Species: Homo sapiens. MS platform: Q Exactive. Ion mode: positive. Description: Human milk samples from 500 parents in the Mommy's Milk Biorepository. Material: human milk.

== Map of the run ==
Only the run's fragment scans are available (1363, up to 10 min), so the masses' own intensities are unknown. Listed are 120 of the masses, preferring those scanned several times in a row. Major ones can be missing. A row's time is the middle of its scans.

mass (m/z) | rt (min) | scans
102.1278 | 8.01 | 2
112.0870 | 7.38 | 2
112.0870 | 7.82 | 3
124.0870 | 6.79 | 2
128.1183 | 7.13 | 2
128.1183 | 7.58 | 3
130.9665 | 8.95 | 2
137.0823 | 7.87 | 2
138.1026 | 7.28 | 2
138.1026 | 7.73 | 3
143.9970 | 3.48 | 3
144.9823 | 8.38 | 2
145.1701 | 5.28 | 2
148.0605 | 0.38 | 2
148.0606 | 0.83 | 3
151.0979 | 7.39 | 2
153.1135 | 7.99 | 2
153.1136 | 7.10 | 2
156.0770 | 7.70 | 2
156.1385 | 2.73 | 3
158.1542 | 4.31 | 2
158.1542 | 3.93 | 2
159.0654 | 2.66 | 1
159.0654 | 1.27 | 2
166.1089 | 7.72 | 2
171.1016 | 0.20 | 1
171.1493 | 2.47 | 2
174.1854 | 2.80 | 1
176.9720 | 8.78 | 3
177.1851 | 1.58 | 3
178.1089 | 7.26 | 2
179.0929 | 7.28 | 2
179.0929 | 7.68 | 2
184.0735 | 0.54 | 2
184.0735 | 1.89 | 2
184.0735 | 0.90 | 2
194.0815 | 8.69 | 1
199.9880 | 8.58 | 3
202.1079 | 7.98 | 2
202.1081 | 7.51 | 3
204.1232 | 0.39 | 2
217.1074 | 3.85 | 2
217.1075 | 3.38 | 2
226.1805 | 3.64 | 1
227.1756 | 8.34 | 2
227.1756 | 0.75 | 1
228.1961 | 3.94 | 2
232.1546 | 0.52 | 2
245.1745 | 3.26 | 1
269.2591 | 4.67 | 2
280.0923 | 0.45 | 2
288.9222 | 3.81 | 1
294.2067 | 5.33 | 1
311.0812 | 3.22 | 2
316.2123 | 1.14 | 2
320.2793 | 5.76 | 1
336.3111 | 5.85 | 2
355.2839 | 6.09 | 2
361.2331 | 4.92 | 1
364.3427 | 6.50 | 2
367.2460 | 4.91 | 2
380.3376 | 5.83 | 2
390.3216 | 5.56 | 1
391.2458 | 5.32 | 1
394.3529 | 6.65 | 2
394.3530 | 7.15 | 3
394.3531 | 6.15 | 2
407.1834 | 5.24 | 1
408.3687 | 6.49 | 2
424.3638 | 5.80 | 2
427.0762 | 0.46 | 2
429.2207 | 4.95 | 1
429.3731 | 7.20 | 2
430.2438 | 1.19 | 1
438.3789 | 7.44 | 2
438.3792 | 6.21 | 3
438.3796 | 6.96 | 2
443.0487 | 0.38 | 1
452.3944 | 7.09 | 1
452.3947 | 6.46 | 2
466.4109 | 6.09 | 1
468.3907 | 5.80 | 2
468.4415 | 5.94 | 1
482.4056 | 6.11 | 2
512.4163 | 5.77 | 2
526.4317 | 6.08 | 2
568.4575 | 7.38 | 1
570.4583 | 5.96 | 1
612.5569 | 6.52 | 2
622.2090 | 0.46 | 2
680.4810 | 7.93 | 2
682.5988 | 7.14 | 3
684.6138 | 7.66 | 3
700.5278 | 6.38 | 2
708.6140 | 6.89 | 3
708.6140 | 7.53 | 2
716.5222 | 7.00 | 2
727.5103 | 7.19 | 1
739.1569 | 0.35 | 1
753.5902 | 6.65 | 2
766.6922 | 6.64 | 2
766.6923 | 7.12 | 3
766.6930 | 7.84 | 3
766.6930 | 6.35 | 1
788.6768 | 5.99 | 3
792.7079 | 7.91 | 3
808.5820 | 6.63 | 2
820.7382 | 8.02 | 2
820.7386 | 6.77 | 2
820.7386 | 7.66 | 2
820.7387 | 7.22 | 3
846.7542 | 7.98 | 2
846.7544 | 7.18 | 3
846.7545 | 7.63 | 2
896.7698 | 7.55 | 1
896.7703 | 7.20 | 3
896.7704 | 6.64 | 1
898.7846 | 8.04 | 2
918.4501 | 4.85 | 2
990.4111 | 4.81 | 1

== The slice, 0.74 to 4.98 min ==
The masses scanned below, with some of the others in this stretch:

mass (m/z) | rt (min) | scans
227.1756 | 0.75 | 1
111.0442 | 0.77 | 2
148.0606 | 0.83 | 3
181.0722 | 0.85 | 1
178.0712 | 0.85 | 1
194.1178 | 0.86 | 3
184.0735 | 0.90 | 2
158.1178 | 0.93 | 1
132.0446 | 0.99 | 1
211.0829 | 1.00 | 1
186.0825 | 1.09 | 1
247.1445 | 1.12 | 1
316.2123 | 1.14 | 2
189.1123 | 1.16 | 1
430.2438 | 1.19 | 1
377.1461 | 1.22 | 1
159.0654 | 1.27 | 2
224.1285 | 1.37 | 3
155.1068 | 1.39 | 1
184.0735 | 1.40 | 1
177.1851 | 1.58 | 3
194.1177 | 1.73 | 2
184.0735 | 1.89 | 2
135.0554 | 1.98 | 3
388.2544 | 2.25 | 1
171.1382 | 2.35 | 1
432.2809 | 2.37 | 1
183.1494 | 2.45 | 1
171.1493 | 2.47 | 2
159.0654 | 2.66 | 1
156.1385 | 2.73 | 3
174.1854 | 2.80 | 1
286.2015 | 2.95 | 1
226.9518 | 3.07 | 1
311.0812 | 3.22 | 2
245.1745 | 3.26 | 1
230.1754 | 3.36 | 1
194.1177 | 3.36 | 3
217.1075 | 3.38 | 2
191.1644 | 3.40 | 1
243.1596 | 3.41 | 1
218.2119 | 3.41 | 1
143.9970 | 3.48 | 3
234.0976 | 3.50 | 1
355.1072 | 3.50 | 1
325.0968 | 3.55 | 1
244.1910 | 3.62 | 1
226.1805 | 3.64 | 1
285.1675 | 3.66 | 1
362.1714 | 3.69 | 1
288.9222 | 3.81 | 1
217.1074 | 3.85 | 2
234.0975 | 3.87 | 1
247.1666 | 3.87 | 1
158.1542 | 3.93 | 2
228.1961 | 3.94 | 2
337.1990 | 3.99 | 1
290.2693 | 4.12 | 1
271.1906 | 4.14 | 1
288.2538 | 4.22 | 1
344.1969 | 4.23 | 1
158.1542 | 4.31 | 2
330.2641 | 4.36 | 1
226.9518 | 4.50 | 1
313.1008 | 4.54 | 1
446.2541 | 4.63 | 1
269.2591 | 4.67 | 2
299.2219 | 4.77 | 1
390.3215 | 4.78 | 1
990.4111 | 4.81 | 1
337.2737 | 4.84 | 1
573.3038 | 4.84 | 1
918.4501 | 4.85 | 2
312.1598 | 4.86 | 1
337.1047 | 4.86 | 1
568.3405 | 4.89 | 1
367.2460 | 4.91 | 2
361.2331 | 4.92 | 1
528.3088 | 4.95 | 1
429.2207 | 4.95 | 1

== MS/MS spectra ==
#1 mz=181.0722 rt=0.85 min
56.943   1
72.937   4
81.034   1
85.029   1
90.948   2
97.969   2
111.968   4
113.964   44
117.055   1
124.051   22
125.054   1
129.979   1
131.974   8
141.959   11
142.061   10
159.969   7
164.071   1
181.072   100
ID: The ion is C7H9N4O2+.

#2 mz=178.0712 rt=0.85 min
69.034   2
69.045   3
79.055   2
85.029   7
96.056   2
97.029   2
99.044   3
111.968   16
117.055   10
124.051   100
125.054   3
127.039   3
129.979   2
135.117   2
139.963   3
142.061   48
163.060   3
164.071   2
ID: Tentative composition C6H12NO5+. Much of the strong signal is not assigned to this ion.

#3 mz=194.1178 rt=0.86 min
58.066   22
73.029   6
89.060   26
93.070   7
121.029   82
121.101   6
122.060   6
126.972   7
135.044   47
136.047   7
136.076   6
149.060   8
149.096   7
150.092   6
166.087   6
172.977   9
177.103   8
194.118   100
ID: Tentative composition C11H16NO2+. Confidence 0.64.
Assigned peaks: 58.066 C3H8N+ | 73.029 C3H5O2+ | 93.070 C7H9+ | 121.029 C7H5O2+ loss of C4H11N | 121.101 C9H13+ loss of C2H3NO2 | 122.060 C7H8NO+ loss of C4H8O | 135.044 C8H7O2+ loss of C3H9N | 136.076 C8H10NO+ loss of C3H6O | 149.060 C9H9O2+ loss of C2H7N | 149.096 C10H13O+ loss of CH3NO | 150.092 C9H12NO+ loss of C2H4O | 166.087 C9H12NO2+ loss of C2H4 | 194.118 C11H16NO2+ precursor
Possible structures for C11H15NO2 [M+H]+ (probability): 3-(dimethylamino)-1-(4-hydroxyphenyl)propan-1-one, CN(C)CCC(=O)c1ccc(O)cc1 (0.07) | 3,4-Methylenedioxy-N-methylamphetamine (MDMA), CNC(C)Cc1ccc2c(c1)OCO2 (0.05) | something else (0.88)

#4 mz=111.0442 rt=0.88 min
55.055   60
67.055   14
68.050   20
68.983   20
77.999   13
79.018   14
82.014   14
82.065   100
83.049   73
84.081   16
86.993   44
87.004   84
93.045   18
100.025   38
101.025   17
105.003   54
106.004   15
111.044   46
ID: Losses from the precursor: CO to 83.049, CH4O to 79.018, CO2 to 67.055. Small ions: 83.049 C5H7O+, 79.018 C5H3O+, 67.055 C5H7+, 55.055 C4H7+.

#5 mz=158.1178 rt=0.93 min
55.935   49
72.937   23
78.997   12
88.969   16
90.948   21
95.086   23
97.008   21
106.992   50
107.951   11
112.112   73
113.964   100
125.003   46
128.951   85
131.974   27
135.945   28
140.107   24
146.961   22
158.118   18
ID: Ion C8H16NO2+, likely [M+H]+ of C8H15NO2; structure open. Much of the strong signal is not assigned to this ion.

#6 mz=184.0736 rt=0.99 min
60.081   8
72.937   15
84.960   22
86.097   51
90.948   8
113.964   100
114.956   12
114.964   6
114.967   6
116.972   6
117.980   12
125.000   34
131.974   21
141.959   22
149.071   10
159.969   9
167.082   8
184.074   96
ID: The ion is C5H15NO4P+. Much of the strong signal is not assigned to this ion.

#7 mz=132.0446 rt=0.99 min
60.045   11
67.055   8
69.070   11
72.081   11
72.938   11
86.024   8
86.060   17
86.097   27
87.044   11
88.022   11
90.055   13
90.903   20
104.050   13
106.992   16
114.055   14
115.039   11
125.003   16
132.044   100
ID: Tentative composition C8H6NO+. This ion alone may not settle the call. Much of the strong signal is not assigned to this ion.

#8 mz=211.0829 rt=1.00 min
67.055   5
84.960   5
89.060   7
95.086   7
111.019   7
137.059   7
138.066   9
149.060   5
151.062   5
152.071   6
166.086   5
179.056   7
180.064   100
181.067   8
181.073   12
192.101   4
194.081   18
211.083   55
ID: Ion C8H11N4O3+, likely [M+H]+ of C8H10N4O3; structure open. Confidence 0.89.
Assigned peaks: 67.055 C5H7+ | 89.060 C4H9O2+ | 111.019 C4H3N2O2+ | 138.066 C6H8N3O+ loss of C2H3NO2 | 151.062 C6H7N4O+ loss of C2H4O2 | 179.056 C7H7N4O2+ loss of CH4O | 180.064 C7H8N4O2+• | 181.073 C7H9N4O2+ loss of CH2O | 211.083 C8H11N4O3+ precursor
Possible structures for C8H10N4O3 [M+H]+ (probability): COn1c(=O)c2c(ncn2C)n(C)c1=O (in silico) (0.13) | 1-methoxy-3,8-dimethyl-7H-purine-2,6-dione, COn1c(=O)c2[nH]c(C)nc2n(C)c1=O (0.04) | 6-methoxy-1,4-dimethylpyrazolo[4,5-d]pyrimidine-5,7-dione, COn1c(=O)c2c(cnn2C)n(C)c1=O (0.04) | 5-methoxy-1,7-dimethylpyrazolo[5,4-d]pyrimidine-4,6-dione, COn1c(=O)c2cnn(C)c2n(C)c1=O (0.03) | COn1cnc2c1c(=O)n(C)c(=O)n2C (in silico) (0.03) | something else (0.73)

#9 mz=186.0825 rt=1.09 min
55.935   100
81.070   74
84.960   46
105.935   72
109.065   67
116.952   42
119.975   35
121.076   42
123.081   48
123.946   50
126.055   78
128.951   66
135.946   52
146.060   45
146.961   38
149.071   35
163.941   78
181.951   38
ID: Small ions: 123.081 C8H11O+, 109.065 C7H9O+.

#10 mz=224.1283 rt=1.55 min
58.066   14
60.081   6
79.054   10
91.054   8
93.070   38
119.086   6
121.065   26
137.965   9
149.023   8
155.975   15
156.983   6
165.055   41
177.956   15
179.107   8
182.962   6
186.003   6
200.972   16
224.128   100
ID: The ion is C12H18NO3+. Confidence 1.00.
Assigned peaks: 58.066 C3H8N+ | 60.081 C3H10N+ | 79.054 C6H7+ | 91.054 C7H7+ | 93.070 C7H9+ | 119.086 C9H11+ | 121.065 C8H9O+ | 165.055 C9H9O3+ loss of C3H9N | 179.107 C11H15O2+ loss of CH3NO | 224.128 C12H18NO3+ precursor

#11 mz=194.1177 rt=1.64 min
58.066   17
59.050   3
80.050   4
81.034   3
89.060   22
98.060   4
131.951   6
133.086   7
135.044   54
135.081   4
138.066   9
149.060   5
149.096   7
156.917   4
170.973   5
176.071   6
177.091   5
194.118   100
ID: The ion is C11H16NO2+. Confidence 0.99.
Assigned peaks: 58.066 C3H8N+ | 59.050 C3H7O+ | 80.050 C5H6N+ | 81.034 C5H5O+ | 98.060 C5H8NO+ loss of C6H8O | 135.044 C8H7O2+ loss of C3H9N | 135.081 C9H11O+ loss of C2H5NO | 149.060 C9H9O2+ loss of C2H7N | 149.096 C10H13O+ loss of CH3NO | 177.091 C11H13O2+ loss of NH3 | 194.118 C11H16NO2+ precursor
Possible structures (probability): (3-carboxyphenyl)methyl-trimethylazanium, C[N+](C)(C)Cc1cccc(C(=O)O)c1 as [M]+ (0.22) | (4-carboxyphenyl)methyl-trimethylazanium, C[N+](C)(C)Cc1ccc(C(=O)O)cc1 as [M]+ (0.17) | 1,3-Benzodioxolylbutanamine, CCC(N)Cc1ccc2c(c1)OCO2 as [M+H]+ (0.11) | C[N+](C)(C)CC(=O)c1ccc(O)cc1 as [M]+ (in silico) (0.03) | something else (0.47)

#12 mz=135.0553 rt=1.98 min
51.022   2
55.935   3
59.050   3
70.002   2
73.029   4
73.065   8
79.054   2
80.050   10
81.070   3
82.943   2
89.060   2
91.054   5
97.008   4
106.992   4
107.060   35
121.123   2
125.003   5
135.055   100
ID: The ion is C7H7N2O+. Confidence 0.94.
Assigned peaks: 79.054 C6H7+ loss of CN2O | 80.050 C5H6N+ loss of C2HNO | 107.060 C6H7N2+ loss of CO | 135.055 C7H7N2O+ precursor

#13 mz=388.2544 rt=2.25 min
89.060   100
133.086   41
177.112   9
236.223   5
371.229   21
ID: Octaethylene glycol, OCCOCCOCCOCCOCCOCCOCCOCCO or a close isomer (C16H34O9, [M+NH4]+). Confidence 0.92.
Assigned peaks: 89.060 C4H9O2+ | 133.086 C6H13O3+ | 177.112 C8H17O4+ | 371.229 C16H35O9+ loss of NH3
Possible structures for C16H34O9 [M+NH4]+ (probability): Octaethylene glycol, OCCOCCOCCOCCOCCOCCOCCOCCO (0.47) | something else (0.53)

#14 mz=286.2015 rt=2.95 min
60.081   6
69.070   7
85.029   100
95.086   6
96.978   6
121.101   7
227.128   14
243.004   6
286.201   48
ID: Fragments are those of a acylcarnitine. Mass fits CAR 8:1, C15H27NO4, as [M+H]+. The chain is known only by its carbons and double bonds.
Assigned peaks: 60.081 C3H10N+ | 69.070 C5H9+ | 85.029 C4H5O2+ | 95.086 C7H11+ | 121.101 C9H13+ | 227.128 C12H19O4+ loss of C3H9N | 286.201 C15H28NO4+ precursor

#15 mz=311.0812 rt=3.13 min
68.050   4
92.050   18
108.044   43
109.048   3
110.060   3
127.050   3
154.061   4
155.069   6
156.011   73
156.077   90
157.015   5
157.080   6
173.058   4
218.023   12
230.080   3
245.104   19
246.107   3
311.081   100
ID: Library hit: Sulfadimethoxine; C12H14N4O4S; [M+H]+; COc1cc(NS(=O)(=O)c2ccc(N)cc2)nc(OC)n1. The isomer Sulfadoxine (COc1ncnc(NS(=O)(=O)c2ccc(N)cc2)c1OC) fits about as well.
Assigned peaks: 92.050 C6H6N+ | 108.044 C6H6NO+ | 110.060 C6H8NO+ | 127.050 C5H7N2O2+ | 154.061 C6H8N3O2+ | 156.011 C6H6NO2S+ | 156.077 C6H10N3O2+ | 218.023 C6H8N3O4S+ loss of C6H7N | 245.104 C12H13N4O2+ loss of H2O2S | 311.081 C12H15N4O4S+ precursor

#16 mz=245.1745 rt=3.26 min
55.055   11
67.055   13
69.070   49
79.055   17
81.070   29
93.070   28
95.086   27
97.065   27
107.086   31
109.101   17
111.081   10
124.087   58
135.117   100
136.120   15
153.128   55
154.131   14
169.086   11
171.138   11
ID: Ion C13H25O4+, likely [M+H]+ of C13H24O4; structure open. Confidence 0.70.
Assigned peaks: 55.055 C4H7+ | 67.055 C5H7+ | 69.070 C5H9+ | 79.055 C6H7+ | 81.070 C6H9+ | 93.070 C7H9+ | 95.086 C7H11+ | 97.065 C6H9O+ | 107.086 C8H11+ | 109.101 C8H13+ | 111.081 C7H11O+ | 135.117 C10H15+ | 153.128 C10H17O+ loss of C3H8O3 | 171.138 C10H19O2+ loss of C3H6O2

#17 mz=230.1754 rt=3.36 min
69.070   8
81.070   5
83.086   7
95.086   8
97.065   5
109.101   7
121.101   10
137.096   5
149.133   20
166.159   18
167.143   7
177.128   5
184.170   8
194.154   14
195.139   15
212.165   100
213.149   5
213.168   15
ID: Ion C12H24NO3+, likely [M+H]+ of C12H23NO3; structure open. Confidence 0.96. Likely class: Fatty Acyls.
Assigned peaks: 69.070 C5H9+ | 81.070 C6H9+ | 83.086 C6H11+ | 95.086 C7H11+ | 97.065 C6H9O+ | 109.101 C8H13+ | 121.101 C9H13+ | 137.096 C9H13O+ | 149.133 C11H17+ | 166.159 C11H20N+ loss of CH2O2 + H2O | 167.143 C11H19O+ loss of CH5NO2 | 177.128 C12H17O+ loss of 2 H2O + NH3 | 184.170 C11H22NO+ loss of CH2O2 | 194.154 C12H20NO+ loss of 2 H2O | 195.139 C12H19O2+ loss of H2O + NH3 | 212.165 C12H22NO2+ loss of H2O | 213.149 C12H21O3+ loss of NH3
Possible structures for C12H23NO3 [M+H]+ (probability): 12-amino-12-oxododecanoic acid, NC(=O)CCCCCCCCCCC(=O)O (in silico) (0.21) | something else (0.79)

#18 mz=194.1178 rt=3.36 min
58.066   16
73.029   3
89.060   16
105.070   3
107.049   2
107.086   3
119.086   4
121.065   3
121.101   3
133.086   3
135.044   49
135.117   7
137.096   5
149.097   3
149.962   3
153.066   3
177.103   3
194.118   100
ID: The ion is C11H16NO2+. Confidence 0.99.
Assigned peaks: 58.066 C3H8N+ | 73.029 C3H5O2+ | 105.070 C8H9+ loss of C3H7NO2 | 107.049 C7H7O+ loss of C4H9NO | 107.086 C8H11+ loss of C3H5NO2 | 119.086 C9H11+ loss of C2H5NO2 | 121.065 C8H9O+ loss of C3H7NO | 121.101 C9H13+ loss of C2H3NO2 | 135.044 C8H7O2+ loss of C3H9N | 135.117 C10H15+ loss of CHNO2 | 137.096 C9H13O+ loss of C2H3NO | 149.097 C10H13O+ loss of CH3NO | 194.118 C11H16NO2+ precursor
Possible structures (probability): (3-carboxyphenyl)methyl-trimethylazanium, C[N+](C)(C)Cc1cccc(C(=O)O)c1 as [M]+ (0.22) | (4-carboxyphenyl)methyl-trimethylazanium, C[N+](C)(C)Cc1ccc(C(=O)O)cc1 as [M]+ (0.17) | 1,3-Benzodioxolylbutanamine, CCC(N)Cc1ccc2c(c1)OCO2 as [M+H]+ (0.11) | C[N+](C)(C)CC(=O)c1ccc(O)cc1 as [M]+ (in silico) (0.03) | something else (0.47)

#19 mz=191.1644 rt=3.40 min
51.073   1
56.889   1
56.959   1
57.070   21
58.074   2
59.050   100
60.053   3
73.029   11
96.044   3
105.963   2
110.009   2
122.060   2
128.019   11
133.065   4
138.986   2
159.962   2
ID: Ion C10H23O3+, likely [M+H]+ of C10H22O3; structure open. Confidence 0.97.
Assigned peaks: 57.070 C4H9+ | 59.050 C3H7O+ | 73.029 C3H5O2+
Possible structures for C10H22O3 [M+H]+ (probability): 1-(1-butoxypropan-2-yloxy)propan-2-ol, CCCCOCC(C)OCC(C)O (0.22) | 2-(2-butoxypropoxy)propan-1-ol, CCCCOC(C)COC(C)CO (0.06) | 3-(3-butoxypropoxy)propan-1-ol, CCCCOCCCOCCCO (in silico) (0.04) | something else (0.68)

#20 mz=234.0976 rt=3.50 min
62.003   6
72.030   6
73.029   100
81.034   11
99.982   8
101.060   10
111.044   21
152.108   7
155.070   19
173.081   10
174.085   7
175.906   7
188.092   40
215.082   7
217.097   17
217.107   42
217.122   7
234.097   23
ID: The ion is C9H16NO6+. Confidence 0.97.
Assigned peaks: 62.003 C4N+ | 73.029 C3H5O2+ | 81.034 C5H5O+ | 101.060 C5H9O2+ | 111.044 C6H7O2+ | 155.070 C8H11O3+ loss of CH5NO3 | 173.081 C8H13O4+ loss of CH3NO2 | 188.092 C8H14NO4+ loss of CH2O2 | 234.097 C9H16NO6+ precursor
Possible structures for C9H15NO6 [M+H]+ (probability): 2-[bis(2-formyloxyethyl)amino]ethyl formate, O=COCCN(CCOC=O)CCOC=O (0.17) | 2-[(1-carboxy-2-methylpropyl)amino]butanedioic acid, CC(C)C(NC(CC(=O)O)C(=O)O)C(=O)O (0.04) | 2-[[(1S)-1-carboxyethyl]amino]hexanedioic acid, CC(NC(CCCC(=O)O)C(=O)O)C(=O)O (0.03) | something else (0.76)

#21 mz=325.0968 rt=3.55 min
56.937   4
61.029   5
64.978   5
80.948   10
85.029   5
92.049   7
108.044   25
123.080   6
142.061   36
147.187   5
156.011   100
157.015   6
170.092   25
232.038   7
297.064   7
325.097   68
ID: Ion C13H17N4O4S+, likely [M+H]+ of C13H16N4O4S; structure open. Confidence 0.98.
Assigned peaks: 61.029 C2H5O2+ | 85.029 C4H5O2+ | 92.049 C6H6N+ | 108.044 C6H6NO+ | 123.080 C8H11O+ | 142.061 C5H8N3O2+ | 156.011 C6H6NO2S+ | 170.092 C7H12N3O2+ | 232.038 C7H10N3O4S+ loss of C6H7N | 325.097 C13H17N4O4S+ precursor
Possible structures for C13H16N4O4S [M+H]+ (probability): CCOc1nc(NS(=O)(=O)c2ccc(N)cc2)cc(OC)n1 (in silico) (0.09) | CCOc1cc(NS(=O)(=O)c2ccc(N)cc2)nc(OC)n1 (in silico) (0.05) | CCOc1cc(OC)nc(NS(=O)(=O)c2ccc(N)cc2)n1 (in silico) (0.03) | something else (0.83)

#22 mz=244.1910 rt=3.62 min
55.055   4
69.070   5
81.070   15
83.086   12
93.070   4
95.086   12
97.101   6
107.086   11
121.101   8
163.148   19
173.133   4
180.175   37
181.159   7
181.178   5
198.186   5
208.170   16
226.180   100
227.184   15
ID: Ion C13H26NO3+, likely [M+H]+ of C13H25NO3; structure open. Confidence 0.98.
Assigned peaks: 55.055 C4H7+ | 69.070 C5H9+ | 81.070 C6H9+ | 83.086 C6H11+ | 93.070 C7H9+ | 95.086 C7H11+ | 97.101 C7H13+ | 107.086 C8H11+ | 121.101 C9H13+ | 163.148 C12H19+ | 173.133 C13H17+ | 180.175 C12H22N+ loss of CH2O2 + H2O | 181.159 C12H21O+ loss of CH5NO2 | 198.186 C12H24NO+ loss of CH2O2 | 208.170 C13H22NO+ loss of 2 H2O | 226.180 C13H24NO2+ loss of H2O
Possible structures for C13H25NO3 [M+H]+ (probability): 13-amino-13-oxotridecanoic acid, NC(=O)CCCCCCCCCCCC(=O)O (in silico) (0.21) | something else (0.79)

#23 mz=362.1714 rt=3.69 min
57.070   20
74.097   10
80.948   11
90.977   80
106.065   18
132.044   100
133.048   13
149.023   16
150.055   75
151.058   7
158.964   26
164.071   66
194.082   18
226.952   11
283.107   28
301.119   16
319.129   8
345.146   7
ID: Ion C18H24N3O5+, likely [M+NH4]+ of C18H20N2O5; structure open. Confidence 0.97.
Assigned peaks: 57.070 C4H9+ | 74.097 C4H12N+ | 106.065 C7H8N+ | 132.044 C8H6NO+ | 149.023 C8H5O3+ | 150.055 C8H8NO2+ | 164.071 C9H10NO2+ | 194.082 C10H12NO3+ | 283.107 C16H15N2O3+ | 301.119 C16H17N2O4+ loss of C2H7NO | 319.129 C16H19N2O5+ loss of C2H5N
Possible structures for C18H20N2O5 [M+NH4]+ (probability): COC(=O)Nc1ccc(Cc2ccc(NC(=O)OCCO)cc2)cc1 (in silico) (0.22) | something else (0.78)

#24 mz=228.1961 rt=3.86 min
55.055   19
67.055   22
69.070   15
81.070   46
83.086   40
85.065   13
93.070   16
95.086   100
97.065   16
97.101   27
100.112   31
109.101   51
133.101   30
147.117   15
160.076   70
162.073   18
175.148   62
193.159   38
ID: The ion is C13H26NO2+. Confidence 1.00.
Assigned peaks: 55.055 C4H7+ | 67.055 C5H7+ | 69.070 C5H9+ | 81.070 C6H9+ | 83.086 C6H11+ | 85.065 C5H9O+ | 93.070 C7H9+ | 95.086 C7H11+ | 97.065 C6H9O+ | 97.101 C7H13+ | 109.101 C8H13+ | 133.101 C10H13+ | 147.117 C11H15+ | 175.148 C13H19+ loss of 2 H2O + NH3 | 193.159 C13H21O+ loss of H2O + NH3

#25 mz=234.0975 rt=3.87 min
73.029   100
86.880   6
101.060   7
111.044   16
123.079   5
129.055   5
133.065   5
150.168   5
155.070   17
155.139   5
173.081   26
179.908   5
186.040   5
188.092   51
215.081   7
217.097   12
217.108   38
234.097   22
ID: The ion is C9H16NO6+. Confidence 0.97.
Assigned peaks: 73.029 C3H5O2+ | 101.060 C5H9O2+ | 111.044 C6H7O2+ | 129.055 C6H9O3+ | 155.070 C8H11O3+ loss of CH5NO3 | 173.081 C8H13O4+ loss of CH3NO2 | 186.040 C7H8NO5+ | 188.092 C8H14NO4+ loss of CH2O2 | 234.097 C9H16NO6+ precursor
Possible structures for C9H15NO6 [M+H]+ (probability): 2-[bis(2-formyloxyethyl)amino]ethyl formate, O=COCCN(CCOC=O)CCOC=O (0.17) | 2-[(1-carboxy-2-methylpropyl)amino]butanedioic acid, CC(C)C(NC(CC(=O)O)C(=O)O)C(=O)O (0.04) | 2-[[(1S)-1-carboxyethyl]amino]hexanedioic acid, CC(NC(CCCC(=O)O)C(=O)O)C(=O)O (0.03) | something else (0.76)

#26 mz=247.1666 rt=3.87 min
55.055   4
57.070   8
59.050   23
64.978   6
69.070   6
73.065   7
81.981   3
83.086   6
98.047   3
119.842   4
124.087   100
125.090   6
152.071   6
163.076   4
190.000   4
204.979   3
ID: The ion is C12H19N6+. Confidence 0.92.
Assigned peaks: 57.070 C4H9+ | 69.070 C5H9+ | 83.086 C6H11+ | 124.087 C6H10N3+

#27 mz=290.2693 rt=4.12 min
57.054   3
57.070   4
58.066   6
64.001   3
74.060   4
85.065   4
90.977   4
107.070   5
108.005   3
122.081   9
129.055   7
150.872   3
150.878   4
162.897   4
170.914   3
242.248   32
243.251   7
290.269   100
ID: The ion is C16H36NO3+. Confidence 0.98.
Assigned peaks: 57.070 C4H9+ | 58.066 C3H8N+ | 74.060 C3H8NO+ | 85.065 C5H9O+ | 107.070 C4H11O3+ | 122.081 C4H12NO3+ | 242.248 C15H32NO+ loss of CH4O2 | 290.269 C16H36NO3+ precursor

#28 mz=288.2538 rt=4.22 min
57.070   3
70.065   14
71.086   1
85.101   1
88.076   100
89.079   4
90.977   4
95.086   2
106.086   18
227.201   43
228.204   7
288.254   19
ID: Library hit: Lauryl diethanolamide; C16H33NO3; [M+H]+; CCCCCCCCCCCC(=O)N(CCO)CCO. Chain, branch and double-bond positions are not determined.
Assigned peaks: 57.070 C4H9+ | 70.065 C4H8N+ | 71.086 C5H11+ | 85.101 C6H13+ | 88.076 C4H10NO+ | 95.086 C7H11+ | 106.086 C4H12NO2+ | 227.201 C14H27O2+ loss of C2H7NO | 288.254 C16H34NO3+ precursor

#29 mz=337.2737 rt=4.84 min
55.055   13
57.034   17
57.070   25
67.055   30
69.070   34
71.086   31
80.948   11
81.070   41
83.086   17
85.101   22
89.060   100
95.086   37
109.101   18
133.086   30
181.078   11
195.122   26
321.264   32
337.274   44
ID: Tentative composition C21H37O3+. Confidence 0.82.
Assigned peaks: 55.055 C4H7+ | 57.034 C3H5O+ | 57.070 C4H9+ | 67.055 C5H7+ | 69.070 C5H9+ | 71.086 C5H11+ | 81.070 C6H9+ | 83.086 C6H11+ | 85.101 C6H13+ | 95.086 C7H11+ | 109.101 C8H13+ | 337.274 C21H37O3+ precursor
Possible structures for C21H36O3 [M+H]+ (probability): 3-hexadec-15-enylidene-5-(hydroxymethyl)oxolan-2-one, C=CCCCCCCCCCCCCCC=C1CC(CO)OC1=O (0.12) | something else (0.88)

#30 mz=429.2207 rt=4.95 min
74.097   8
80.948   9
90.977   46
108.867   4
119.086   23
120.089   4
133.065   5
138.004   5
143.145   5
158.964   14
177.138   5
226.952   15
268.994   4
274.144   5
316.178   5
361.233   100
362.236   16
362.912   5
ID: Small ions: 119.086 C9H11+, 74.097 C4H12N+.

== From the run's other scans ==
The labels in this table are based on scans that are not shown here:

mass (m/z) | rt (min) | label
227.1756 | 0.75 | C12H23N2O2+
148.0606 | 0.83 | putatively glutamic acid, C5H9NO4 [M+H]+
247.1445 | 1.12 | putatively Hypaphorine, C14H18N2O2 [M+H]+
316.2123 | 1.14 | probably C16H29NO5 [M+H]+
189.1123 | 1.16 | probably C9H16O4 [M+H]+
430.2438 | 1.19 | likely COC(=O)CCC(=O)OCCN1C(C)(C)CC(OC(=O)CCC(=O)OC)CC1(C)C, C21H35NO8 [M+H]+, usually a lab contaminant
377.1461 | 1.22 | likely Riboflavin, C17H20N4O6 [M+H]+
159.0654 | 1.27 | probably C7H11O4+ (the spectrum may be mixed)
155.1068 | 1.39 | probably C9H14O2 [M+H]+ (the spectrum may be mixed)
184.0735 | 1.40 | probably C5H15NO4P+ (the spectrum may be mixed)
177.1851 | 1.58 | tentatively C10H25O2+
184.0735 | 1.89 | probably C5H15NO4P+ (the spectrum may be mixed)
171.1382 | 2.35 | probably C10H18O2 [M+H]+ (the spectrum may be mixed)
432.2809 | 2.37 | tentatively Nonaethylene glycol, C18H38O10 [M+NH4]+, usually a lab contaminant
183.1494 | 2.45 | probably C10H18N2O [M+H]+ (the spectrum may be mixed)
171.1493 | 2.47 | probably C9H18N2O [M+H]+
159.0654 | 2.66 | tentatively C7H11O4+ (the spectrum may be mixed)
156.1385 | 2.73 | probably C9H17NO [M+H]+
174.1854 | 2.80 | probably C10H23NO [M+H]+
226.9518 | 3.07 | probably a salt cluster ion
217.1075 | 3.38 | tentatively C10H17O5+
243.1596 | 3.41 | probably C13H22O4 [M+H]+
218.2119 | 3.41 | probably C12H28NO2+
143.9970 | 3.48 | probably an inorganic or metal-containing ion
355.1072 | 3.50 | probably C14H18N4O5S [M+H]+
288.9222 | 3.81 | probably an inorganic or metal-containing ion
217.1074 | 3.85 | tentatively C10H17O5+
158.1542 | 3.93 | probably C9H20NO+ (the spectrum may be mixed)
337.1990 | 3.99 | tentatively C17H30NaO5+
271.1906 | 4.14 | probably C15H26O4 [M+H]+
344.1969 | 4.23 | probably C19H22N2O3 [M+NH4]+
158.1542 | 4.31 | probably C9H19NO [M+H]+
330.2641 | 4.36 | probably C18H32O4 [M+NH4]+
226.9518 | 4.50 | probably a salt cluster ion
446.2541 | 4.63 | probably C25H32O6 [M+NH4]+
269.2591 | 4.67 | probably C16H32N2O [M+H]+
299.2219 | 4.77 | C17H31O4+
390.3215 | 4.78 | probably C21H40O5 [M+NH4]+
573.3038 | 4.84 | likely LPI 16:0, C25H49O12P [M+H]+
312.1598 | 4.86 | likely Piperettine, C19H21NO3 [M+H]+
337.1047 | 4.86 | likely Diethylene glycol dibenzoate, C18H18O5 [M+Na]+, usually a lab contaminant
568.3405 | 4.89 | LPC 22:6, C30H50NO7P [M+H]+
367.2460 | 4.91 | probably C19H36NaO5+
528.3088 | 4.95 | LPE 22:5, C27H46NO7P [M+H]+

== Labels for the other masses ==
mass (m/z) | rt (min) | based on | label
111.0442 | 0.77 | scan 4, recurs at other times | unassigned (perhaps background, or a peak's tail)
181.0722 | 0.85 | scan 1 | probably C7H9N4O2+
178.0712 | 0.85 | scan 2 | tentatively C6H12NO5+ (the spectrum may be mixed)
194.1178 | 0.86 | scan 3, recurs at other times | tentatively C11H16NO2+ (perhaps background, or a peak's tail)
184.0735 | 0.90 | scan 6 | probably C5H15NO4P+ (the spectrum may be mixed)
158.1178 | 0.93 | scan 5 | probably C8H15NO2 [M+H]+ (the spectrum may be mixed)
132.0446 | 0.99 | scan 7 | tentatively C8H6NO+ (the spectrum may be mixed)
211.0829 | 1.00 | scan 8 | probably C8H10N4O3 [M+H]+
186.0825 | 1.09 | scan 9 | unassigned
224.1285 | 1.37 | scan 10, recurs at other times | C12H18NO3+ (perhaps background, or a peak's tail)
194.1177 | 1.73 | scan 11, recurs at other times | C11H16NO2+ (perhaps background, or a peak's tail)
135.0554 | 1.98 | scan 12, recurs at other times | C7H7N2O+ (perhaps background, or a peak's tail)
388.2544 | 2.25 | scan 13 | Octaethylene glycol or an isomer, C16H34O9 [M+NH4]+, usually a lab contaminant
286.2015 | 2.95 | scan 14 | CAR 8:1, C15H27NO4 [M+H]+
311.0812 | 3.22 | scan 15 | putatively Sulfadimethoxine or an isomer, C12H14N4O4S [M+H]+, often an added standard
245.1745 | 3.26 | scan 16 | probably C13H24O4 [M+H]+
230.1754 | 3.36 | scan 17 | probably C12H23NO3 [M+H]+
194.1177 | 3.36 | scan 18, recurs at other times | C11H16NO2+ (perhaps background, or a peak's tail)
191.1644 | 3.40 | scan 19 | probably C10H22O3 [M+H]+
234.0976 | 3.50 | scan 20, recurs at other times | C9H16NO6+ (perhaps background, or a peak's tail)
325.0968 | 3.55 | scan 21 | probably C13H16N4O4S [M+H]+
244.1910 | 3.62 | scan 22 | probably C13H25NO3 [M+H]+
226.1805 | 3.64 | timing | probably [M+H-H2O]+ of the molecule that gives 244.1910 (C13H25NO3)
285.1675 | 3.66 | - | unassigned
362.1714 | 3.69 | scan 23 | probably C18H20N2O5 [M+NH4]+
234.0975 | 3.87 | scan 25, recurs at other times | C9H16NO6+ (perhaps background, or a peak's tail)
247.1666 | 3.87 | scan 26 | C12H19N6+
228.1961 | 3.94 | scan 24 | C13H26NO2+
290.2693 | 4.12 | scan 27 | C16H36NO3+
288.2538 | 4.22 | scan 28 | putatively Lauryl diethanolamide or an isomer, C16H33NO3 [M+H]+, usually a lab contaminant
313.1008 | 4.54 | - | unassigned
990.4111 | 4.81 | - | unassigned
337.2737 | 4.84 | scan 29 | tentatively C21H37O3+
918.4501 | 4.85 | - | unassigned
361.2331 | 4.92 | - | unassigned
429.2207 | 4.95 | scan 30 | unassigned

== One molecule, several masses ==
- At 3.62 min, 2 masses probably come from one molecule, C13H25NO3: 244.1910 [M+H]+ and 226.1805 [M+H-H2O]+.